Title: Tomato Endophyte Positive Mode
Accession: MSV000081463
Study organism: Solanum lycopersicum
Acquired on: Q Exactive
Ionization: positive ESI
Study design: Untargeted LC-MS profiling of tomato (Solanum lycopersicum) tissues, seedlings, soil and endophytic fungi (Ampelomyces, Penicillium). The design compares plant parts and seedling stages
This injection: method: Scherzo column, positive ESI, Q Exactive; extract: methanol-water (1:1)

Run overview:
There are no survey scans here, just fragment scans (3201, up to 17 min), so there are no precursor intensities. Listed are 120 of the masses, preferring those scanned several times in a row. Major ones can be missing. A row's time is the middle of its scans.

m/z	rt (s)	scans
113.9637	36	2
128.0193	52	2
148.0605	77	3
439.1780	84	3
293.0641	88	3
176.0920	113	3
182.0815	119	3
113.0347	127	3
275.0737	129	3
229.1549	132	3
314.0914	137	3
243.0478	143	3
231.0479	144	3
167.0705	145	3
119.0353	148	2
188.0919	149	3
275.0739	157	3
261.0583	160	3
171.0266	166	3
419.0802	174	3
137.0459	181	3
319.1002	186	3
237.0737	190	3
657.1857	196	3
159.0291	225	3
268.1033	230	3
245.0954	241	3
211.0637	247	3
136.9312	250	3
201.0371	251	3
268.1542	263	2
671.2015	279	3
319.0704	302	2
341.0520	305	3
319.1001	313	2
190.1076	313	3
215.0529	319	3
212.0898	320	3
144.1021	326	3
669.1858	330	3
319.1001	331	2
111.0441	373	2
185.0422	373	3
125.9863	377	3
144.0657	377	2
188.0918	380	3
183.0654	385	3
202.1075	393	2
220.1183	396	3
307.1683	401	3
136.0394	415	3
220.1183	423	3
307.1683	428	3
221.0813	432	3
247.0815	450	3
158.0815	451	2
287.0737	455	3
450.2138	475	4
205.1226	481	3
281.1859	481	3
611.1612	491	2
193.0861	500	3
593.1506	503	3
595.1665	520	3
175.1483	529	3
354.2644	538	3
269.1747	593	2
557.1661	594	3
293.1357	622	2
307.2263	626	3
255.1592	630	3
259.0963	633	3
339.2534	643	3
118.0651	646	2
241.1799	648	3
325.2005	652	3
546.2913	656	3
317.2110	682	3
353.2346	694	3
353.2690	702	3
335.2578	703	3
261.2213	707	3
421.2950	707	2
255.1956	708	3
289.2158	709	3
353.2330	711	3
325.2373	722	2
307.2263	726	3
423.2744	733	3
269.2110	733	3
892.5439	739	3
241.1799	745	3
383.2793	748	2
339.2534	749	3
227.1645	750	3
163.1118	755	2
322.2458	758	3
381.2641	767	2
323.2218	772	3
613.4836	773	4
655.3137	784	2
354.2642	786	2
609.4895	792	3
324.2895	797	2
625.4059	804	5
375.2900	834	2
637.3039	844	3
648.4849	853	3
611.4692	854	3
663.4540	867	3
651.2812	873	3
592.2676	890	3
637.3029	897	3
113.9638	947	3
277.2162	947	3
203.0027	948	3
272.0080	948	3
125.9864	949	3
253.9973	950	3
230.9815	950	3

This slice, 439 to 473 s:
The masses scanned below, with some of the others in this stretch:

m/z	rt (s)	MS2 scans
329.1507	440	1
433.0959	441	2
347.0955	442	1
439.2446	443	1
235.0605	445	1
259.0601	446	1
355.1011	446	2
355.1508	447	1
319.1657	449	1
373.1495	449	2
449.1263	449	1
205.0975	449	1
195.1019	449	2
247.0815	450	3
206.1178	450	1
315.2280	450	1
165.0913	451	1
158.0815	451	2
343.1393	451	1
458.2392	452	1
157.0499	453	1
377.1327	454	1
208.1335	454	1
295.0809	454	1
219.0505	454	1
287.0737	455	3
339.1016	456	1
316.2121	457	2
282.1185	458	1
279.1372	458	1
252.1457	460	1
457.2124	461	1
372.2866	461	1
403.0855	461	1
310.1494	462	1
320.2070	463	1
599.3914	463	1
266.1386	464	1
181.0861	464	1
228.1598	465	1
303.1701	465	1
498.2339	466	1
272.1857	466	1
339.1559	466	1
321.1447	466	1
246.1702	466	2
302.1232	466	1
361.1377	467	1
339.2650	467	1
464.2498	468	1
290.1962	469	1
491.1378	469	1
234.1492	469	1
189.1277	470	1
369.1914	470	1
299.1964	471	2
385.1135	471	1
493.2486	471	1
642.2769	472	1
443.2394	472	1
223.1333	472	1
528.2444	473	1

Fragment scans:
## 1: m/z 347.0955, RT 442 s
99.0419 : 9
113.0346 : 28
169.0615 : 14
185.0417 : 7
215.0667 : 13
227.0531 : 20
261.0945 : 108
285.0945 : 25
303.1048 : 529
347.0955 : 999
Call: C12H20NaO10+; most likely C12H20O10 as [M+Na]+. No structure assigned.
Peak assignments: 347.0955: C12H20NaO10+ precursor | 303.1048: C11H20NaO8+ | 285.0945: C11H18NaO7+ | 261.0945: C9H18NaO7+

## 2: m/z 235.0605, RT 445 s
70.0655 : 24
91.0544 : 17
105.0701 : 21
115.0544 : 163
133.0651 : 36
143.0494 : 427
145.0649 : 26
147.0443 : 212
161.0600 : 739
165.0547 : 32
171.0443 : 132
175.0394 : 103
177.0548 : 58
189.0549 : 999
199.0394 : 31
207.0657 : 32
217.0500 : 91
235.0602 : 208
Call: The ion is C12H11O5+.
Peak assignments: 235.0602: C12H11O5+ precursor | 217.0500: C12H9O4+ | 189.0549: C11H9O3+ | 177.0548: C10H9O3+ | 175.0394: C10H7O3+ | 171.0443: C11H7O2+ | 161.0600: C10H9O2+ | 147.0443: C9H7O2+ | 143.0494: C10H7O+ | 115.0544: C9H7+

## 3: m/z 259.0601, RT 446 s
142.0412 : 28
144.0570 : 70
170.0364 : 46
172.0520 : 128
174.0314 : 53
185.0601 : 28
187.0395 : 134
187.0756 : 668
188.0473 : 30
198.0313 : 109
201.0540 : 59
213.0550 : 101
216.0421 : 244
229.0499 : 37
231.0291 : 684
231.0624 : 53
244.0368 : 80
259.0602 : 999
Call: The ion is C14H11O5+.
Peak assignments: 259.0602: C14H11O5+ precursor | 244.0368: C13H8O5+• | 231.0291: C12H7O5+ | 229.0499: C13H9O4+ | 216.0421: C12H8O4+• | 213.0550: C13H9O3+ | 201.0540: C12H9O3+ | 187.0756: C12H11O2+ | 187.0395: C11H7O3+ | 185.0601: C12H9O2+ | 172.0520: C11H8O2+• | 144.0570: C10H8O+•

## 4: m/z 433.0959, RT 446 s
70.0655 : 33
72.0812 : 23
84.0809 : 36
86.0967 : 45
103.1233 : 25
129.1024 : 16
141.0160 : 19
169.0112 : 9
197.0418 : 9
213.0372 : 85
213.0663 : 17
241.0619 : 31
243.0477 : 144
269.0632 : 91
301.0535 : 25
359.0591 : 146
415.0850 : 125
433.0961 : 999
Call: Tentative formulas, best first: C19H23ClN2NaO4S+, score 0.11. Precursor loses H2O to 415.0850, C5H8O4 to 301.0535. Fragments with one fitting formula: 129.1024 C6H13N2O+, 103.1233 C5H15N2+, 86.0967 C5H12N+, 84.0809 C5H10N+, 72.0812 C4H10N+, 70.0655 C4H8N+. Commonly read as 86.0967 (leucine or isoleucine immonium), 84.0809 (lysine or pipecolate immonium), 70.0655 (proline immonium), though other structures fit.

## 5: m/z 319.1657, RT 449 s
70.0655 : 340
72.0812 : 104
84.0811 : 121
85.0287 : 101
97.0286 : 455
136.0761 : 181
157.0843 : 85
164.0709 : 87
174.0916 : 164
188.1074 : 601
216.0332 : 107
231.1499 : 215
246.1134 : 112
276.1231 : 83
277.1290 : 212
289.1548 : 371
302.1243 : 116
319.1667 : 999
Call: Tentative composition C17H23N2O4+. The call may need more than this one scan.
Peak assignments: 319.1667: C17H23N2O4+ precursor | 289.1548: C16H21N2O3+ | 276.1231: C15H18NO4+ | 246.1134: C14H16NO3+ | 231.1499: C14H19N2O+ | 188.1074: C12H14NO+ | 174.0916: C11H12NO+ | 164.0709: C9H10NO2+ | 136.0761: C8H10NO+ | 97.0286: C5H5O2+ | 85.0287: C4H5O2+ | 84.0811: C5H10N+ | 72.0812: C4H10N+ | 70.0655: C4H8N+

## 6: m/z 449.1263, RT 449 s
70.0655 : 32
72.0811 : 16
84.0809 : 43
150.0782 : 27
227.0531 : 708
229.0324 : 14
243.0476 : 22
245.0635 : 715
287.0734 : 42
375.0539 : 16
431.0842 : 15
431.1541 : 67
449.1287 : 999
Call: C16H26NaO13+; most likely C16H26O13 as [M+Na]+. No structure assigned.
Structure candidates for C16H26O13 [M+Na]+, most likely first: CC(=O)OCC1OC(OC2(CO)OC(CO)C(O)C2OC(C)=O)C(O)C(O)C1O: 0.15 | CC(=O)OCC1OC(OC2(CO)OC(CO)C(OC(C)=O)C2O)C(O)C(O)C1O: 0.10 | 6',6''-diacetyl-beta-sophorose, CC(=O)OCC1OC(OC2C(O)OC(COC(C)=O)C(O)C2O)C(O)C(O)C1O: 0.04 | CC(=O)OCC1OC(CO)(OC2OC(CO)C(O)C(OC(C)=O)C2O)C(O)C1O: 0.04 | none of these: 0.67
Peak assignments: 449.1287: C16H26NaO13+ precursor | 287.0734: C10H16NaO8+ | 245.0635: C8H14NaO7+ | 227.0531: C8H12NaO6+

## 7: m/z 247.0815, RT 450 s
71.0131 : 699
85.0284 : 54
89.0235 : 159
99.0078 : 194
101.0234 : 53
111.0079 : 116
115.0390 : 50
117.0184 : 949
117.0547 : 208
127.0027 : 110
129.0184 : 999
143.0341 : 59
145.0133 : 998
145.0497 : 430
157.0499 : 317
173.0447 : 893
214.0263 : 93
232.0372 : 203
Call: C10H15O7+; most likely C10H14O7 as [M+H]+. No structure assigned.
Peak assignments: 173.0447: C7H9O5+ | 157.0499: C7H9O4+ | 145.0497: C6H9O4+ | 145.0133: C5H5O5+ | 143.0341: C6H7O4+ | 129.0184: C5H5O4+ | 127.0027: C5H3O4+ | 117.0547: C5H9O3+ | 117.0184: C4H5O4+ | 115.0390: C5H7O3+ | 111.0079: C5H3O3+ | 101.0234: C4H5O3+ | 99.0078: C4H3O3+ | 89.0235: C3H5O3+ | 85.0284: C4H5O2+ | 71.0131: C3H3O2+

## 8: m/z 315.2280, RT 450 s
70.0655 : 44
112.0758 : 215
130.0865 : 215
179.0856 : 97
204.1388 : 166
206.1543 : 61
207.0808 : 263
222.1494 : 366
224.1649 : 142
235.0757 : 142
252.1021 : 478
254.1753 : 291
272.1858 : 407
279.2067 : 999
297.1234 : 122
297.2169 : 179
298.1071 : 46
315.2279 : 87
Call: Tentative composition C16H31N2O4+.
Peak assignments: 315.2279: C16H31N2O4+ precursor | 297.2169: C16H29N2O3+ | 279.2067: C16H27N2O2+ | 272.1858: C14H26NO4+ | 254.1753: C14H24NO3+ | 224.1649: C13H22NO2+ | 222.1494: C13H20NO2+ | 206.1543: C13H20NO+ | 204.1388: C13H18NO+ | 130.0865: C6H12NO2+ | 112.0758: C6H10NO+ | 70.0655: C4H8N+

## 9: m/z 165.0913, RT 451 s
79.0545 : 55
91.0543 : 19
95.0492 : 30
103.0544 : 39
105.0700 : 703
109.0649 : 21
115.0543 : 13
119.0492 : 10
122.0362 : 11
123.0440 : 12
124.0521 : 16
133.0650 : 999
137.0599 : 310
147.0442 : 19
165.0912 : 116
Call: The ion is C10H13O2+.
Peak assignments: 165.0912: C10H13O2+ precursor | 137.0599: C8H9O2+ | 133.0650: C9H9O+ | 105.0700: C8H9+ | 79.0545: C6H7+

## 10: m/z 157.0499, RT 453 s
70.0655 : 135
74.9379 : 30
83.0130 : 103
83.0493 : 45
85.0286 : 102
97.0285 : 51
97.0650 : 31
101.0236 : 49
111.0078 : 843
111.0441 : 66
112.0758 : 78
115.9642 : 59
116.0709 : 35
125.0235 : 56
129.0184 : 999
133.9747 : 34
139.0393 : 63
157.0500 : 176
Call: The ion is best explained as C7H9O4+.
Peak assignments: 157.0500: C7H9O4+ precursor | 139.0393: C7H7O3+ | 129.0184: C5H5O4+ | 125.0235: C6H5O3+ | 111.0441: C6H7O2+ | 111.0078: C5H3O3+ | 101.0236: C4H5O3+ | 97.0285: C5H5O2+ | 85.0286: C4H5O2+ | 83.0493: C5H7O+ | 83.0130: C4H3O2+

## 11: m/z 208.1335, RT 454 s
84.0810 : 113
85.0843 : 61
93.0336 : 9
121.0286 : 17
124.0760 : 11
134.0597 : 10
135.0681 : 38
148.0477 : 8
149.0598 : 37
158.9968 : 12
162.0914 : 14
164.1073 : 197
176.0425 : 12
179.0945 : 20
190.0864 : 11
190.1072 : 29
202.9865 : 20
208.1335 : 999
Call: The ion is C12H18NO2+.
Peak assignments: 208.1335: C12H18NO2+ precursor | 179.0945: C10H13NO2+• | 164.1073: C10H14NO+ | 162.0914: C10H12NO+ | 149.0598: C9H9O2+ | 135.0681: C8H9NO+• | 134.0597: C8H8NO+ | 124.0760: C7H10NO+ | 121.0286: C7H5O2+ | 93.0336: C6H5O+ | 84.0810: C5H10N+

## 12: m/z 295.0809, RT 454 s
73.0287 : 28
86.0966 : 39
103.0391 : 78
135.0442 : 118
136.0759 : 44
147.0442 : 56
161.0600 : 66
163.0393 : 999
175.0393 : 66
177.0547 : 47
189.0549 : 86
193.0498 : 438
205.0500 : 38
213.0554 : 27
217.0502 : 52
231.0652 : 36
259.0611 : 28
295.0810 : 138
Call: The ion is C14H15O7+.
Peak assignments: 295.0810: C14H15O7+ precursor | 217.0502: C12H9O4+ | 193.0498: C10H9O4+ | 189.0549: C11H9O3+ | 177.0547: C10H9O3+ | 175.0393: C10H7O3+ | 163.0393: C9H7O3+ | 161.0600: C10H9O2+ | 147.0442: C9H7O2+ | 135.0442: C8H7O2+ | 103.0391: C4H7O3+

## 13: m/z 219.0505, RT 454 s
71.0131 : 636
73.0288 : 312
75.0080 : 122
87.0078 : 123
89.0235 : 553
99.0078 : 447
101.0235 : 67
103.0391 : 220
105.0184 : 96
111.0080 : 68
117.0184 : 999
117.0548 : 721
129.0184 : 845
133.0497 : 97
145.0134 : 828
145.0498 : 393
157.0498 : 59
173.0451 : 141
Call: C8H11O7+; most likely C8H10O7 as [M+H]+. No structure assigned.
Peak assignments: 173.0451: C7H9O5+ | 157.0498: C7H9O4+ | 145.0498: C6H9O4+ | 145.0134: C5H5O5+ | 133.0497: C5H9O4+ | 129.0184: C5H5O4+ | 117.0548: C5H9O3+ | 117.0184: C4H5O4+ | 111.0080: C5H3O3+ | 105.0184: C3H5O4+ | 103.0391: C4H7O3+ | 101.0235: C4H5O3+ | 99.0078: C4H3O3+ | 89.0235: C3H5O3+ | 87.0078: C3H3O3+ | 75.0080: C2H3O3+ | 73.0288: C3H5O2+ | 71.0131: C3H3O2+

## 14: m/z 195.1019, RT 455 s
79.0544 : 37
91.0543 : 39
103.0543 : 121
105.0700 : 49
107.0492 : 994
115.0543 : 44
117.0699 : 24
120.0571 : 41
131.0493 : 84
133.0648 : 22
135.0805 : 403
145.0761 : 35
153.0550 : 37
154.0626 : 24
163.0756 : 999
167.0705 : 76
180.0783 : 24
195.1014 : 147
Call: The ion is C11H15O3+.
Peak assignments: 195.1014: C11H15O3+ precursor | 167.0705: C9H11O3+ | 163.0756: C10H11O2+ | 135.0805: C9H11O+ | 131.0493: C9H7O+ | 115.0543: C9H7+ | 107.0492: C7H7O+ | 105.0700: C8H9+ | 103.0543: C8H7+

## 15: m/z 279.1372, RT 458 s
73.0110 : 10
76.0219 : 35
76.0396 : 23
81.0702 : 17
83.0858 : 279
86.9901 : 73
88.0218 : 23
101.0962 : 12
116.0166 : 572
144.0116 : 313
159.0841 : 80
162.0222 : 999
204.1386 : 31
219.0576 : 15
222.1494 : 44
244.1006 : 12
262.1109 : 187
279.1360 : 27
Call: The ion is C11H23N2O4S+.
Peak assignments: 279.1360: C11H23N2O4S+ precursor | 262.1109: C11H20NO4S+ | 162.0222: C5H8NO3S+ | 159.0841: C8H15OS+ | 144.0116: C5H6NO2S+ | 116.0166: C4H6NOS+ | 86.9901: C3H3OS+ | 83.0858: C6H11+

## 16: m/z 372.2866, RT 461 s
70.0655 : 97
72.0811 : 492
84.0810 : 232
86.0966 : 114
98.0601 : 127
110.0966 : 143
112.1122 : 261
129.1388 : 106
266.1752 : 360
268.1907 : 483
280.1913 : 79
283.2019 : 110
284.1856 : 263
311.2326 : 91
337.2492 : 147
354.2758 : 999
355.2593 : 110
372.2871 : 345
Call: Tentative composition C19H38N3O4+.
Peak assignments: 372.2871: C19H38N3O4+ precursor | 355.2593: C19H35N2O4+ | 354.2758: C19H36N3O3+ | 337.2492: C19H33N2O3+ | 311.2326: C17H31N2O3+ | 284.1856: C15H26NO4+ | 283.2019: C15H27N2O3+ | 280.1913: C16H26NO3+ | 268.1907: C15H26NO3+ | 129.1388: C7H17N2+ | 112.1122: C7H14N+ | 110.0966: C7H12N+ | 98.0601: C5H8NO+ | 86.0966: C5H12N+ | 84.0810: C5H10N+ | 72.0811: C4H10N+ | 70.0655: C4H8N+

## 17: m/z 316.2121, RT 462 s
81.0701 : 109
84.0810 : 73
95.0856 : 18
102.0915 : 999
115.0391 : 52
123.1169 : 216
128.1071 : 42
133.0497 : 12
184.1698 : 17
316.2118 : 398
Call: C16H30NO5+; most likely C16H29NO5 as [M+H]+. No structure assigned.
Structure candidates for C16H29NO5 [M+H]+, most likely first: COC(=O)CCC(=O)OCCN1C(C)(C)CC(O)CC1(C)C: 0.11 | CC1(C)CC(OC(=O)CCCC(=O)O)CC(C)(C)N1CCO (in silico): 0.03 | COC(=O)CCC(=O)OC1CC(C)(C)N(CCO)C(C)(C)C1 (in silico): 0.03 | none of these: 0.83
Peak assignments: 316.2118: C16H30NO5+ precursor | 128.1071: C7H14NO+ | 123.1169: C9H15+ | 115.0391: C5H7O3+ | 102.0915: C5H12NO+ | 84.0810: C5H10N+ | 81.0701: C6H9+

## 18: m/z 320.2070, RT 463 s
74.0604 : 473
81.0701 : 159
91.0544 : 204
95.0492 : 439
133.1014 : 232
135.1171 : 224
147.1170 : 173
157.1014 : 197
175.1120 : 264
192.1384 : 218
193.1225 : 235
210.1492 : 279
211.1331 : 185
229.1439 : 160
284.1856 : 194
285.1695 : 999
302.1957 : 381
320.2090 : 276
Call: C15H30NO6+; most likely C15H29NO6 as [M+H]+. No structure assigned.
Peak assignments: 320.2090: C15H30NO6+ precursor | 302.1957: C15H28NO5+ | 285.1695: C15H25O5+ | 284.1856: C15H26NO4+ | 229.1439: C12H21O4+ | 211.1331: C12H19O3+ | 210.1492: C12H20NO2+ | 193.1225: C12H17O2+ | 192.1384: C12H18NO+ | 175.1120: C12H15O+ | 157.1014: C12H13+ | 147.1170: C11H15+ | 135.1171: C10H15+ | 133.1014: C10H13+ | 95.0492: C6H7O+ | 91.0544: C7H7+ | 81.0701: C6H9+ | 74.0604: C3H8NO+

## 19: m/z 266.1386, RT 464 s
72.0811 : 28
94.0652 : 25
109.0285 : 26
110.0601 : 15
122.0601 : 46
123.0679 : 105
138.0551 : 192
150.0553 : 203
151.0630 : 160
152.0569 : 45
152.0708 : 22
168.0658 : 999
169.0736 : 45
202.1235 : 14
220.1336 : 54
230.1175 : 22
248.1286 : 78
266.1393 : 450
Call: The ion is C14H20NO4+.
Peak assignments: 266.1393: C14H20NO4+ precursor | 248.1286: C14H18NO3+ | 220.1336: C13H18NO2+ | 168.0658: C8H10NO3+ | 151.0630: C8H9NO2+• | 150.0553: C8H8NO2+ | 138.0551: C7H8NO2+ | 123.0679: C7H9NO+• | 122.0601: C7H8NO+

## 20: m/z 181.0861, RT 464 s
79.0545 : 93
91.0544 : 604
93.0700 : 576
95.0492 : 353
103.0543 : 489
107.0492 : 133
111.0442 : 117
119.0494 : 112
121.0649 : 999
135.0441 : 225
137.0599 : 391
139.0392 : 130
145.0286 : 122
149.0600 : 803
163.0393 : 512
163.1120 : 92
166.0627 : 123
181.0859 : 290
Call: The ion is C10H13O3+.
Peak assignments: 181.0859: C10H13O3+ precursor | 166.0627: C9H10O3+• | 149.0600: C9H9O2+ | 139.0392: C7H7O3+ | 137.0599: C8H9O2+ | 135.0441: C8H7O2+ | 121.0649: C8H9O+ | 119.0494: C8H7O+ | 111.0442: C6H7O2+ | 107.0492: C7H7O+ | 103.0543: C8H7+ | 95.0492: C6H7O+ | 93.0700: C7H9+ | 91.0544: C7H7+ | 79.0545: C6H7+

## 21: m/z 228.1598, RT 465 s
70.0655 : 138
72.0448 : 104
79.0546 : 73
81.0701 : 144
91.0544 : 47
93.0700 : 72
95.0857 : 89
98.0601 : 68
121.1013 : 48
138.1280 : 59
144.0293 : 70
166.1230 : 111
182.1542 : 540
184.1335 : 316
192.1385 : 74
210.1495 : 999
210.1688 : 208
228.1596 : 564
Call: The ion is C12H22NO3+.
Peak assignments: 228.1596: C12H22NO3+ precursor | 210.1495: C12H20NO2+ | 192.1385: C12H18NO+ | 184.1335: C10H18NO2+ | 182.1542: C11H20NO+ | 166.1230: C10H16NO+ | 138.1280: C9H16N+ | 98.0601: C5H8NO+ | 95.0857: C7H11+ | 93.0700: C7H9+ | 91.0544: C7H7+ | 81.0701: C6H9+ | 79.0546: C6H7+ | 72.0448: C3H6NO+ | 70.0655: C4H8N+

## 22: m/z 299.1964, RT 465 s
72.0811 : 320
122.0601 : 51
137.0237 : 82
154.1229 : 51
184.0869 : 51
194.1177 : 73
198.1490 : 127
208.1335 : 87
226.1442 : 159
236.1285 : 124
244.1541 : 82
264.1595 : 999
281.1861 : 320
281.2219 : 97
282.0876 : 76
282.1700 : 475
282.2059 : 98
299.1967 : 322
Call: The ion is C15H27N2O4+.
Peak assignments: 299.1967: C15H27N2O4+ precursor | 282.1700: C15H24NO4+ | 281.1861: C15H25N2O3+ | 264.1595: C15H22NO3+ | 244.1541: C12H22NO4+ | 236.1285: C13H18NO3+ | 226.1442: C12H20NO3+ | 208.1335: C12H18NO2+ | 198.1490: C11H20NO2+ | 194.1177: C11H16NO2+ | 154.1229: C9H16NO+ | 137.0237: C7H5O3+ | 122.0601: C7H8NO+ | 72.0811: C4H10N+

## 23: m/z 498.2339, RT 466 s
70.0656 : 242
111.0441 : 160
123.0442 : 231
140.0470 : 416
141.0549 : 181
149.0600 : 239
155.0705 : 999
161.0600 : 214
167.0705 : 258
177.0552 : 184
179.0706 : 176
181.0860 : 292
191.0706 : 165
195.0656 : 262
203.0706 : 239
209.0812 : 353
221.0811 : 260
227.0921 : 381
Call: The ion is C24H36NO10+.
Peak assignments: 227.0921: C11H15O5+ | 221.0811: C12H13O4+ | 209.0812: C11H13O4+ | 203.0706: C12H11O3+ | 195.0656: C10H11O4+ | 191.0706: C11H11O3+ | 181.0860: C10H13O3+ | 179.0706: C10H11O3+ | 177.0552: C10H9O3+ | 167.0705: C9H11O3+ | 161.0600: C10H9O2+ | 155.0705: C8H11O3+ | 149.0600: C9H9O2+ | 141.0549: C7H9O3+ | 140.0470: C7H8O3+• | 123.0442: C7H7O2+ | 111.0441: C6H7O2+

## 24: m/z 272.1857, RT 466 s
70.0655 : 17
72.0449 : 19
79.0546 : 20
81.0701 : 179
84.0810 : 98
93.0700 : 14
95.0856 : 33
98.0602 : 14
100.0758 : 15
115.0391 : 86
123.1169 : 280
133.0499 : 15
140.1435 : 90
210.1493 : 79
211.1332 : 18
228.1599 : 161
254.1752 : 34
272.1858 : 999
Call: C14H26NO4+; most likely C14H25NO4 as [M+H]+. No structure assigned.
Structure candidates for C14H25NO4 [M+H]+, most likely first: CC1(C)CC(OC(=O)CCCC(=O)O)CC(C)(C)N1: 0.33 | none of these: 0.67
Peak assignments: 272.1858: C14H26NO4+ precursor | 254.1752: C14H24NO3+ | 228.1599: C12H22NO3+ | 211.1332: C12H19O3+ | 210.1493: C12H20NO2+ | 140.1435: C9H18N+ | 133.0499: C5H9O4+ | 123.1169: C9H15+ | 115.0391: C5H7O3+ | 100.0758: C5H10NO+ | 98.0602: C5H8NO+ | 95.0856: C7H11+ | 93.0700: C7H9+ | 84.0810: C5H10N+ | 81.0701: C6H9+ | 79.0546: C6H7+ | 72.0449: C3H6NO+ | 70.0655: C4H8N+

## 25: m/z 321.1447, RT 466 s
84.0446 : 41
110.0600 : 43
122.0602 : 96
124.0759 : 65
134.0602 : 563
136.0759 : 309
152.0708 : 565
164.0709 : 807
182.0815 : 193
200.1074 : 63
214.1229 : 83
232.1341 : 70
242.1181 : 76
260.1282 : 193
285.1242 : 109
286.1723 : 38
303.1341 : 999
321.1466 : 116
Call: The ion is C16H21N2O5+.
Structure candidates for C16H20N2O5 [M+H]+, most likely first: CC1=C(O)C(=CO)C(CO)=CN1Cc1cnc(C)c(O)c1CO: 0.07 | Cc1ncc(CO)c(Cc2nc(C)c(O)c(CO)c2CO)c1O: 0.05 | Cc1ncc(Cc2nc(C)c(O)c(CO)c2CO)c(CO)c1O: 0.04 | none of these: 0.84
Peak assignments: 321.1466: C16H21N2O5+ precursor | 303.1341: C16H19N2O4+ | 285.1242: C16H17N2O3+ | 260.1282: C15H18NO3+ | 242.1181: C15H16NO2+ | 232.1341: C14H18NO2+ | 214.1229: C14H16NO+ | 200.1074: C13H14NO+ | 182.0815: C9H12NO3+ | 164.0709: C9H10NO2+ | 152.0708: C8H10NO2+ | 136.0759: C8H10NO+ | 134.0602: C8H8NO+ | 124.0759: C7H10NO+ | 122.0602: C7H8NO+ | 110.0600: C6H8NO+ | 84.0446: C4H6NO+

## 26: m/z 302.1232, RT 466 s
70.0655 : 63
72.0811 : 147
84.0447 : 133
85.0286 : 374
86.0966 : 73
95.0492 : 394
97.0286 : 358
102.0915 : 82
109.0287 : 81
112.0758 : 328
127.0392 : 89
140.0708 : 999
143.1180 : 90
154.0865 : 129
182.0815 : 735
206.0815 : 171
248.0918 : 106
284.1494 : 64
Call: C13H20NO7+; most likely C13H19NO7 as [M+H]+. No structure assigned.
Structure candidates for C13H19NO7 [M+H]+, most likely first: CCC1=C(C)C(=O)N(C2OC(CO)C(O)C(O)C2O)C1=O: 0.39 | none of these: 0.61
Peak assignments: 248.0918: C13H14NO4+ | 206.0815: C11H12NO3+ | 182.0815: C9H12NO3+ | 154.0865: C8H12NO2+ | 140.0708: C7H10NO2+ | 127.0392: C6H7O3+ | 112.0758: C6H10NO+ | 109.0287: C6H5O2+ | 102.0915: C5H12NO+ | 97.0286: C5H5O2+ | 95.0492: C6H7O+ | 86.0966: C5H12N+ | 85.0286: C4H5O2+ | 84.0447: C4H6NO+ | 72.0811: C4H10N+ | 70.0655: C4H8N+

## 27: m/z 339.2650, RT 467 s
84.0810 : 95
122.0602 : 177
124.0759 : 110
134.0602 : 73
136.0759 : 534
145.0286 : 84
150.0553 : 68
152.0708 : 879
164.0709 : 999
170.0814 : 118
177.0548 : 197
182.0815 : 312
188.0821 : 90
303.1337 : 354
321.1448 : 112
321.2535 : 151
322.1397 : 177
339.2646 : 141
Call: Tentative composition C19H35N2O3+.
Peak assignments: 339.2646: C19H35N2O3+ precursor | 321.2535: C19H33N2O2+ | 182.0815: C9H12NO3+ | 177.0548: C10H9O3+ | 170.0814: C8H12NO3+ | 164.0709: C9H10NO2+ | 152.0708: C8H10NO2+ | 150.0553: C8H8NO2+ | 145.0286: C9H5O2+ | 136.0759: C8H10NO+ | 134.0602: C8H8NO+ | 124.0759: C7H10NO+ | 122.0602: C7H8NO+ | 84.0810: C5H10N+

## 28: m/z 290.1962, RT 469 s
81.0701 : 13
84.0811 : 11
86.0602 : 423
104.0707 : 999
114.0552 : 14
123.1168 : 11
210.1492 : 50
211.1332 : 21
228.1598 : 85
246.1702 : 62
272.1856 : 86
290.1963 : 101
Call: C14H28NO5+; most likely C14H27NO5 as [M+H]+. No structure assigned.
Peak assignments: 290.1963: C14H28NO5+ precursor | 272.1856: C14H26NO4+ | 246.1702: C12H24NO4+ | 228.1598: C12H22NO3+ | 210.1492: C12H20NO2+ | 104.0707: C4H10NO2+ | 86.0602: C4H8NO+

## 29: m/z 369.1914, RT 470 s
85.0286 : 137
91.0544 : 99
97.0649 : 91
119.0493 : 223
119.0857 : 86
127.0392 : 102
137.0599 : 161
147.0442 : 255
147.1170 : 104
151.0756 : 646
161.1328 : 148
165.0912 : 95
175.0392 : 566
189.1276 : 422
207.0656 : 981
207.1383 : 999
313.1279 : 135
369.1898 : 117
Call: The ion is C19H29O7+.
Peak assignments: 369.1898: C19H29O7+ precursor | 313.1279: C15H21O7+ | 207.1383: C13H19O2+ | 207.0656: C11H11O4+ | 189.1276: C13H17O+ | 175.0392: C10H7O3+ | 165.0912: C10H13O2+ | 161.1328: C12H17+ | 151.0756: C9H11O2+ | 147.1170: C11H15+ | 147.0442: C9H7O2+ | 137.0599: C8H9O2+ | 127.0392: C6H7O3+ | 119.0857: C9H11+ | 119.0493: C8H7O+ | 97.0649: C6H9O+ | 91.0544: C7H7+ | 85.0286: C4H5O2+

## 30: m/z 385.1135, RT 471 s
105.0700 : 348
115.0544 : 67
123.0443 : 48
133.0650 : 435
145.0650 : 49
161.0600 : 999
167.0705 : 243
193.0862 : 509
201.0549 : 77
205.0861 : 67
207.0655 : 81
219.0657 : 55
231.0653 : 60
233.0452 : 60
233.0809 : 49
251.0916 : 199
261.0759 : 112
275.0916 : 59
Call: The ion is C17H21O10+.
Peak assignments: 275.0916: C15H15O5+ | 261.0759: C14H13O5+ | 251.0916: C13H15O5+ | 233.0809: C13H13O4+ | 233.0452: C12H9O5+ | 231.0653: C13H11O4+ | 219.0657: C12H11O4+ | 207.0655: C11H11O4+ | 205.0861: C12H13O3+ | 201.0549: C12H9O3+ | 193.0862: C11H13O3+ | 167.0705: C9H11O3+ | 161.0600: C10H9O2+ | 145.0650: C10H9O+ | 133.0650: C9H9O+ | 123.0443: C7H7O2+ | 115.0544: C9H7+ | 105.0700: C8H9+

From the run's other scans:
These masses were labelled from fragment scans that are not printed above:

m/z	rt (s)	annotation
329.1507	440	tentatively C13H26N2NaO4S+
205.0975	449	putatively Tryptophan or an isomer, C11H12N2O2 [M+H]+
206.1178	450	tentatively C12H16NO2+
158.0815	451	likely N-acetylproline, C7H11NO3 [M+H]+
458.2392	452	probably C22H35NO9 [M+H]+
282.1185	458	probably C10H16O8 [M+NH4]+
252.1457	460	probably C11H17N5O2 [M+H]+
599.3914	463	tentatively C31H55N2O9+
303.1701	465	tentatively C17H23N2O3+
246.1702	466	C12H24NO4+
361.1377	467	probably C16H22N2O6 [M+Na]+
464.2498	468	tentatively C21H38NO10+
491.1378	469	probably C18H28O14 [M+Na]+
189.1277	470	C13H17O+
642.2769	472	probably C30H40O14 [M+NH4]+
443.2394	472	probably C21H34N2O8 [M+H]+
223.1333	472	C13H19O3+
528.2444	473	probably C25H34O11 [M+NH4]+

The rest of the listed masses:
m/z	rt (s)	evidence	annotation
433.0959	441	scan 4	unknown
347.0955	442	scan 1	probably C12H20O10 [M+Na]+
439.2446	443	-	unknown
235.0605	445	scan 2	C12H11O5+
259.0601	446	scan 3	C14H11O5+
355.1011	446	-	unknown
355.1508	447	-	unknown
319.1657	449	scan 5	tentatively C17H23N2O4+
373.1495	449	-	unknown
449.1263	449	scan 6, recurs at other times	probably C16H26O13 [M+Na]+ (perhaps background, or a peak's tail)
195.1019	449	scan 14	C11H15O3+
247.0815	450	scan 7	probably C10H14O7 [M+H]+
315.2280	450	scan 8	tentatively C16H31N2O4+
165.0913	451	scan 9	C10H13O2+
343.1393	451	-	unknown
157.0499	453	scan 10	C7H9O4+
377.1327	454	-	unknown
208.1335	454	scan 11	C12H18NO2+
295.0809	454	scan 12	C14H15O7+
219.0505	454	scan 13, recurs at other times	probably C8H10O7 [M+H]+ (perhaps background, or a peak's tail)
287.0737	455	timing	probably [M+Na]+ of the molecule that gives 282.1185 (C10H16O8)
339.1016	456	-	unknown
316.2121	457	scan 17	probably C16H29NO5 [M+H]+
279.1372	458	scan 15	C11H23N2O4S+
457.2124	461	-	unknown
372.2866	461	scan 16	tentatively C19H38N3O4+
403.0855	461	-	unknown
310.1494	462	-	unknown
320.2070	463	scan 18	probably C15H29NO6 [M+H]+
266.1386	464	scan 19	C14H20NO4+
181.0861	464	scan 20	C10H13O3+
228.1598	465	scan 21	C12H22NO3+
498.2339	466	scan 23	C24H36NO10+
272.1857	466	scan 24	probably C14H25NO4 [M+H]+
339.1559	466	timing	probably [M+H]+ of the molecule that gives 361.1377 (C16H22N2O6)
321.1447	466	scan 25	C16H21N2O5+
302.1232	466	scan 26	probably C13H19NO7 [M+H]+
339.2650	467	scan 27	tentatively C19H35N2O3+
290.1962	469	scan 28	probably C14H27NO5 [M+H]+
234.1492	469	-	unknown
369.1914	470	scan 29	C19H29O7+
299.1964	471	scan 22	C15H27N2O4+
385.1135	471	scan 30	C17H21O10+
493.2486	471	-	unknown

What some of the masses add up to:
- At 458 s, 2 masses probably come from one molecule, C10H16O8: 282.1185 [M+NH4]+ and 287.0737 [M+Na]+.
- At 467 s, 2 masses probably come from one molecule, C16H22N2O6: 361.1377 [M+Na]+ and 339.1559 [M+H]+.